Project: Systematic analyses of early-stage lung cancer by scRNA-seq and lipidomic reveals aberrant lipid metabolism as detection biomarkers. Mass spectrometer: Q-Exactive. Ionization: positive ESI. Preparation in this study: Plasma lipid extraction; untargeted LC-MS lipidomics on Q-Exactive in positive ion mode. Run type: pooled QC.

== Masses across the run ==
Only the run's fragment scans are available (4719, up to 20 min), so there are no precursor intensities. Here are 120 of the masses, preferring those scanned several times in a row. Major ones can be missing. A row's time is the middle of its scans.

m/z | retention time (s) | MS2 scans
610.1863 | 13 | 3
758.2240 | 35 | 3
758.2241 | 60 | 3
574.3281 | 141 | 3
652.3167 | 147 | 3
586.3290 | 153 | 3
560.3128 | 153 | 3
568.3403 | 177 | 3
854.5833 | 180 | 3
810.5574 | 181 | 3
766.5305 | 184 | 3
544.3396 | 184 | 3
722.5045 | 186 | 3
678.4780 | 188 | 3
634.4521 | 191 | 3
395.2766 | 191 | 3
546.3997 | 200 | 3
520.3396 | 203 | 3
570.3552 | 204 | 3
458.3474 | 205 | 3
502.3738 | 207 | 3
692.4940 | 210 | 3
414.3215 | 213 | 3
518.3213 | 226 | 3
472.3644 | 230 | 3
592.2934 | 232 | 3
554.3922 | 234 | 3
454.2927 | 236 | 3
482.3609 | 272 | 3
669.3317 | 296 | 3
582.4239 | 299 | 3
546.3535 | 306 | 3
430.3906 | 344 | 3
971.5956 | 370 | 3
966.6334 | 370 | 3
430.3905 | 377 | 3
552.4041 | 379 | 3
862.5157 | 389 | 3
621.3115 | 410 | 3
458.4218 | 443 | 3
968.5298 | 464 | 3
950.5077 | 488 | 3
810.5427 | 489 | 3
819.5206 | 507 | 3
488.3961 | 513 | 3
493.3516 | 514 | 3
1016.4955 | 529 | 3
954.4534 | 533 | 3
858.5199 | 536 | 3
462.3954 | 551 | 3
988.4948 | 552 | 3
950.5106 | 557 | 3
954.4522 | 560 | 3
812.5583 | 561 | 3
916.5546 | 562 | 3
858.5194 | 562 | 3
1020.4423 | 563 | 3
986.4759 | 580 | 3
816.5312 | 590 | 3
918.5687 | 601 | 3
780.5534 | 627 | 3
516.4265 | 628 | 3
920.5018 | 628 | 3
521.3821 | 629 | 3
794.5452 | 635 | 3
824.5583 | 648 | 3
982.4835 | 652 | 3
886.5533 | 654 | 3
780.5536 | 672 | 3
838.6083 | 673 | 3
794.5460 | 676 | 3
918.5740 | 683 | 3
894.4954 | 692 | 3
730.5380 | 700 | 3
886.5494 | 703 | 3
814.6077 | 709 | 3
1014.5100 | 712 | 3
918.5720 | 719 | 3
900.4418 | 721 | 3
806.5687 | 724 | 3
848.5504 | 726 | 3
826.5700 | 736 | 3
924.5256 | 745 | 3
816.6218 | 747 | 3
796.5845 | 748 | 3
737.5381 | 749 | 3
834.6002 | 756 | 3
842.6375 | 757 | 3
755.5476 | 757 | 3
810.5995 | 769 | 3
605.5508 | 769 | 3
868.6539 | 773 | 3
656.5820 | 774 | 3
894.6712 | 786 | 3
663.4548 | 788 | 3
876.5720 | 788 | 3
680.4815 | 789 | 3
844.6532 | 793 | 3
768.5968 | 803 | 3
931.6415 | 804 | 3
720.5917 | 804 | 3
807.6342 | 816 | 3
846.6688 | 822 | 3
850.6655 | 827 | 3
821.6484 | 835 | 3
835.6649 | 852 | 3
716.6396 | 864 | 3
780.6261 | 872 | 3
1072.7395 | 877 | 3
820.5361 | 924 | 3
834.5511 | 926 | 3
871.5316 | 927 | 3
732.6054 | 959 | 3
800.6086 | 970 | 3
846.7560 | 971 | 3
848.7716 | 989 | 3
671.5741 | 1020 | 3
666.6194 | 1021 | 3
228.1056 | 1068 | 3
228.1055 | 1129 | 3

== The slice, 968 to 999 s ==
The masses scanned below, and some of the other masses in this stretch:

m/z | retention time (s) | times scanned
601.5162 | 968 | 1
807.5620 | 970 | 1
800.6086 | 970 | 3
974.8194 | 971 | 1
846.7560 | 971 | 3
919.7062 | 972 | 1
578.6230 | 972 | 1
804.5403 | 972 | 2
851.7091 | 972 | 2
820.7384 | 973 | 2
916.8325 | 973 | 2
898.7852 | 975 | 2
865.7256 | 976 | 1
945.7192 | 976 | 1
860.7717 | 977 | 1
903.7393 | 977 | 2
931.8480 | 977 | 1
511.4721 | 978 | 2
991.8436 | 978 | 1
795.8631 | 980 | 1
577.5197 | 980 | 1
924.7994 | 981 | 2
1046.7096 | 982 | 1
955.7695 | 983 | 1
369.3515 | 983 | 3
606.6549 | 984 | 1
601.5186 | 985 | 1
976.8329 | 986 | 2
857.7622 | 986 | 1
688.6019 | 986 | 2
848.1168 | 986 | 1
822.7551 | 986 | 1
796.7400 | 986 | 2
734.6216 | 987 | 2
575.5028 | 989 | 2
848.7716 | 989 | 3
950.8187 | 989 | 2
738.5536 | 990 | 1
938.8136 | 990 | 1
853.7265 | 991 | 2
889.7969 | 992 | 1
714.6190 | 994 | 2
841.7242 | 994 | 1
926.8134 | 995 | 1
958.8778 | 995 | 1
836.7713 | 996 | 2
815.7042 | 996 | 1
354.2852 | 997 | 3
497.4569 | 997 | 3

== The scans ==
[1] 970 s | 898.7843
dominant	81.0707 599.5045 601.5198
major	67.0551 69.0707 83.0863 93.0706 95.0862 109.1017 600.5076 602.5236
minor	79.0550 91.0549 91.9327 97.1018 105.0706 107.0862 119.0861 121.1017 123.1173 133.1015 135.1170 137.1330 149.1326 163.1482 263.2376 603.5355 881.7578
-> Peaks explained: 601.5198 C39H69O4+, 599.5045 C39H67O4+. triacylglycerol; TG 54:5; C57H100O6; [M+NH4]+.

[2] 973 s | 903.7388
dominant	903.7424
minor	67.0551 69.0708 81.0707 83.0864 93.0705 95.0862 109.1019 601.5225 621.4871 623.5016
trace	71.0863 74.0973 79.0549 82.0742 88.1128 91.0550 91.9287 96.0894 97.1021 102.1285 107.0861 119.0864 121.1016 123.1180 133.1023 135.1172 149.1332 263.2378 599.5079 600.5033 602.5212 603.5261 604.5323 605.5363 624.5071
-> Elutes with scan 1, and together they fit one molecule, C57H100O6, as [M+NH4]+ there and [M+Na]+ here. That would make the ion C57H100NaO6+.

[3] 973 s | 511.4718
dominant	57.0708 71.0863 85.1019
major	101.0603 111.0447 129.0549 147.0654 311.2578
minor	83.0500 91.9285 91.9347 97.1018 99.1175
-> Assigned product ions: 129.0549 C6H9O3+, 85.1019 C6H13+, 71.0863 C5H11+, 57.0708 C4H9+. Ion formula C32H63O4+; adduct and structure open. (p = 0.99)

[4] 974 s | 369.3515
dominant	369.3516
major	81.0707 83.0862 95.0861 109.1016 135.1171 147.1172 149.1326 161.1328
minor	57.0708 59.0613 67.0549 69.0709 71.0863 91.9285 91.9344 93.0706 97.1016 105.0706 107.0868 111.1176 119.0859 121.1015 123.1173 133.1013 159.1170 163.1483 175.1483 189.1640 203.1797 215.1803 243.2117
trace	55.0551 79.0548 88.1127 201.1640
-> Ion formula C27H45+; adduct and structure open. (p = 1.00) Likely class: Steroids and steroid derivatives.

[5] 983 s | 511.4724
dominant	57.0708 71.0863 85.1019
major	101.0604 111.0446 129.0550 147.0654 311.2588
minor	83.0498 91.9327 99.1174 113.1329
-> Assigned product ions: 129.0550 C6H9O3+, 111.0446 C6H7O2+, 101.0604 C5H9O2+, 85.1019 C6H13+, 71.0863 C5H11+, 57.0708 C4H9+. Ion formula C32H63O4+; adduct and structure open. (p = 0.99) Likely class: Fatty Acyls.

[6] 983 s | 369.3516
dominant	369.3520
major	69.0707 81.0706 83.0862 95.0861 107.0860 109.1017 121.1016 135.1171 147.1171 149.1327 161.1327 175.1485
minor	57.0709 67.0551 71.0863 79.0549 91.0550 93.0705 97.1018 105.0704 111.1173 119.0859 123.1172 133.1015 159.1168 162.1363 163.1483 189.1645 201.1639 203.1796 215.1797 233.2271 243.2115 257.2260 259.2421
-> Fragment formulas: 161.1327 C12H17+, 147.1171 C11H15+, 95.0861 C7H11+, 81.0706 C6H9+. Ion formula C27H45+; adduct and structure open. (p = 1.00) Likely class: Steroids and steroid derivatives. Possibly formed in the source.

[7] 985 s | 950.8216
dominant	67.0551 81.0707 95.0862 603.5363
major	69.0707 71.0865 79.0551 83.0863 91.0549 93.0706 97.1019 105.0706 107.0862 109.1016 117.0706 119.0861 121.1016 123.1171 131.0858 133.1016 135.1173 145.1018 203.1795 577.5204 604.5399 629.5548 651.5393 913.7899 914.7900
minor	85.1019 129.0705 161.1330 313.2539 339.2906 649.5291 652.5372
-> triacylglycerol; TG 58:7; C61H104O6; [M+NH4]+.

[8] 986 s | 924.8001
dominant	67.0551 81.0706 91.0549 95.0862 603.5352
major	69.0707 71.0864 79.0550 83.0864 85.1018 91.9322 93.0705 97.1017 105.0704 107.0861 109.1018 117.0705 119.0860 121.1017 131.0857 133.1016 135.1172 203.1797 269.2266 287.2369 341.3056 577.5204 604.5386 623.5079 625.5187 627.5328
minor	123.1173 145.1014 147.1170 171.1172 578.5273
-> Peaks explained: 603.5352 C39H71O4+, 95.0862 C7H11+, 81.0706 C6H9+. Ion formula C59H106NO6+; adduct and structure open. (p = 1.00)

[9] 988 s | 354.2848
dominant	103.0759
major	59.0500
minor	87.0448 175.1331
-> Likely formula C17H36O6 ([M+NH4]+, ion C17H40NO6+). (p = 0.95). Likely class: Organooxygen compounds.
Possible structures for C17H36O6 [M+NH4]+ (probability): 0.42 CCCCOCCOCCOCOCCOCCOCCCC; 0.58 not listed

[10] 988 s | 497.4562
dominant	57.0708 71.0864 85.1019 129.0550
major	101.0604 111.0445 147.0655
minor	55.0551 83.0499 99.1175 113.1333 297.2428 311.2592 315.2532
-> Ion formula C31H61O4+; adduct and structure open. (p = 0.99)

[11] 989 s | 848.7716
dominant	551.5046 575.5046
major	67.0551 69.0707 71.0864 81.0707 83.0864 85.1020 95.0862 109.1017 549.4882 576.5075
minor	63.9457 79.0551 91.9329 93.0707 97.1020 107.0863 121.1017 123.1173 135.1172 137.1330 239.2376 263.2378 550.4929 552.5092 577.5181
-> Level 3: TG 50:2 | C53H98O6 | [M+NH4]+.

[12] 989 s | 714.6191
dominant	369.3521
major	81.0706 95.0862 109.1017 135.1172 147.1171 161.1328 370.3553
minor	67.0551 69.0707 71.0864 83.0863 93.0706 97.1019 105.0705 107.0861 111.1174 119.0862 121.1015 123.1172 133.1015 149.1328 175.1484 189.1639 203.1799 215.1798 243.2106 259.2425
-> Assigned ions: 369.3521 C27H45+, 161.1328 C12H17+, 147.1171 C11H15+. Lipid: CE 22:6 (C49H76O2, [M+NH4]+).

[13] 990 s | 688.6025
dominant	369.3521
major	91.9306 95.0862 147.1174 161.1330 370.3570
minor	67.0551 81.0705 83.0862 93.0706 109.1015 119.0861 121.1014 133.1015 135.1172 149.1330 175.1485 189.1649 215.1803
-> [M+NH4]+ of CE 20:5, C47H74O2 (rule-based lipid annotation).

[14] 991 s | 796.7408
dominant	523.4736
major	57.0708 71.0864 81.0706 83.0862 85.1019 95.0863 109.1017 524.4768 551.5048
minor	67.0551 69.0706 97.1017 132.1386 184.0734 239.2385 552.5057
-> Level 3: TG 46:0 | C49H94O6 | [M+NH4]+.

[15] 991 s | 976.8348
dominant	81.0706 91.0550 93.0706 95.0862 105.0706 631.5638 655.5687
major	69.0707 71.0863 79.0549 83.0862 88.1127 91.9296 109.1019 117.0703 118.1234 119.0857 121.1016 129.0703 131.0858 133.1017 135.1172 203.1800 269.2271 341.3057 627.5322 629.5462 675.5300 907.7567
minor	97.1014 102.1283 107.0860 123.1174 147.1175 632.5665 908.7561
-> Ion formula C63H110NO6+; adduct and structure open. (p = 0.98) Likely class: Glycerolipids.

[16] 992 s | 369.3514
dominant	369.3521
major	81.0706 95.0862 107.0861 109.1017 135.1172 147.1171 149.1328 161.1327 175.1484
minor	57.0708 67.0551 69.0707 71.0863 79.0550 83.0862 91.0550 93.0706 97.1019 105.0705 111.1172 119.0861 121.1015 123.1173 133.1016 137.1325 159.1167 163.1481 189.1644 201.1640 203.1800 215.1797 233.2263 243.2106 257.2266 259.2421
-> Ion formula C27H45+; adduct and structure open. (p = 1.00) Likely class: Steroids and steroid derivatives.

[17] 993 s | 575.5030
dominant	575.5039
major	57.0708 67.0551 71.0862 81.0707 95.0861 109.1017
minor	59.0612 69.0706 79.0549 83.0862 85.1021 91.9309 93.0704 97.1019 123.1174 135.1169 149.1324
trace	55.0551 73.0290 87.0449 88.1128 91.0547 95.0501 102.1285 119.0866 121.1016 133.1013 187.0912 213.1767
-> Assigned ions: 81.0707 C6H9+, 67.0551 C5H7+. Likely formula C37H68O5 ([M+H-H2O]+, ion C37H67O4+). (p = 0.92) Likely class: Glycerolipids.

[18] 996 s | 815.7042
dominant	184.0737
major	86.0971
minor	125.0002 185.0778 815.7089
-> Lipid: SM 42:1;O2 (C47H95N2O6P, [M+H]+).

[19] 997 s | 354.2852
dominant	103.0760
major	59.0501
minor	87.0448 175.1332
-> Fragment formulas: 175.1332 C9H19O3+, 103.0760 C5H11O2+, 87.0448 C4H7O2+, 59.0501 C3H7O+. Likely formula C17H36O6 ([M+NH4]+, ion C17H40NO6+). (p = 0.95). Likely class: Organooxygen compounds.
Possible structures for C17H36O6 [M+NH4]+ (probability): 0.42 CCCCOCCOCCOCOCCOCCOCCCC; 0.58 not listed

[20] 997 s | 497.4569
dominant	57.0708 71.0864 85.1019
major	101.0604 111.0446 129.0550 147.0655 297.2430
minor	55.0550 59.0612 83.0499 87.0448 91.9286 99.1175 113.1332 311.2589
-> Ion formula C31H61O4+; adduct and structure open. (p = 0.99) Likely class: Fatty Acyls.

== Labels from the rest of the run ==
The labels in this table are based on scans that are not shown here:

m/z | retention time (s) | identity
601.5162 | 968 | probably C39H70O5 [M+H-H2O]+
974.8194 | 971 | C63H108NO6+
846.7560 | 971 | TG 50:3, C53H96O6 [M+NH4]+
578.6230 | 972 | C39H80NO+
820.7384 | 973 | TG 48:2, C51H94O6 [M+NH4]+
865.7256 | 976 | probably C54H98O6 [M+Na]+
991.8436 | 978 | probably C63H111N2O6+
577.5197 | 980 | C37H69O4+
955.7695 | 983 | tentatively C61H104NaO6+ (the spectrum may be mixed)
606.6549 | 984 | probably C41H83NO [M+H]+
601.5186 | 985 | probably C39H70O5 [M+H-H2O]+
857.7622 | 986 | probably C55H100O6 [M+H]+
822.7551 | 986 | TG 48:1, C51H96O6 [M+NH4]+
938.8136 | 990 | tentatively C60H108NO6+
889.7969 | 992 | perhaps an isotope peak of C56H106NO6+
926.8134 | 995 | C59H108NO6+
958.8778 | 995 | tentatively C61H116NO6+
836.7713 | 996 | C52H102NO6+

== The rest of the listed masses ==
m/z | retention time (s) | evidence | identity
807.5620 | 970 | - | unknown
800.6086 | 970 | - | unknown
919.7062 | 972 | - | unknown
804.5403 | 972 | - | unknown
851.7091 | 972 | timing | probably [M+Na]+ of the molecule that gives 846.7560 (TG 50:3)
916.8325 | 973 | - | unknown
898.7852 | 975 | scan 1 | TG 54:5, C57H100O6 [M+NH4]+
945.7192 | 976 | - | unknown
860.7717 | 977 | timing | probably [M+NH4]+ of the molecule that gives 865.7256 (C54H98O6)
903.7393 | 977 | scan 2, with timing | probably [M+Na]+ of the molecule that gives 898.7852 (TG 54:5)
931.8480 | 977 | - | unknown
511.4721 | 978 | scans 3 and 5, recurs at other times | C32H63O4+ (perhaps background, or a peak's tail)
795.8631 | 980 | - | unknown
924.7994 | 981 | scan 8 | C59H106NO6+
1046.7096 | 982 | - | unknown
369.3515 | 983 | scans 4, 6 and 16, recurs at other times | C27H45+ (perhaps background, or a peak's tail)
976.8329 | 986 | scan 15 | C63H110NO6+
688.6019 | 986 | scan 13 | CE 20:5, C47H74O2 [M+NH4]+
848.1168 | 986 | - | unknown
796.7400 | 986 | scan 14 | TG 46:0, C49H94O6 [M+NH4]+
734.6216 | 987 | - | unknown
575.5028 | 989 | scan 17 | probably C37H68O5 [M+H-H2O]+
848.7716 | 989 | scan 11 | TG 50:2, C53H98O6 [M+NH4]+
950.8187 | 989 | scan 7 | TG 58:7, C61H104O6 [M+NH4]+
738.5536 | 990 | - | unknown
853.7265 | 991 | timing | probably [M+Na]+ of the molecule that gives 848.7716 (TG 50:2)
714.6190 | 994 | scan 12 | CE 22:6, C49H76O2 [M+NH4]+
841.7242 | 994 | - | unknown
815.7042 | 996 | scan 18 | SM 42:1;O2, C47H95N2O6P [M+H]+
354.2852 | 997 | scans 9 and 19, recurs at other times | probably C17H36O6 [M+NH4]+ (perhaps background, or a peak's tail)
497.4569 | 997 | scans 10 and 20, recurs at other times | C31H61O4+ (perhaps background, or a peak's tail)

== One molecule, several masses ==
- At 971 s, 2 masses probably come from one molecule, TG 50:3 (C53H96O6): 846.7560 [M+NH4]+ and 851.7091 [M+Na]+.
- At 975 s, 2 masses probably come from one molecule, TG 54:5 (C57H100O6): 898.7852 [M+NH4]+ and 903.7393 [M+Na]+.
- At 976 s, 2 masses probably come from one molecule, C54H98O6: 865.7256 [M+Na]+ and 860.7717 [M+NH4]+.
- At 989 s, 2 masses probably come from one molecule, TG 50:2 (C53H98O6): 848.7716 [M+NH4]+ and 853.7265 [M+Na]+.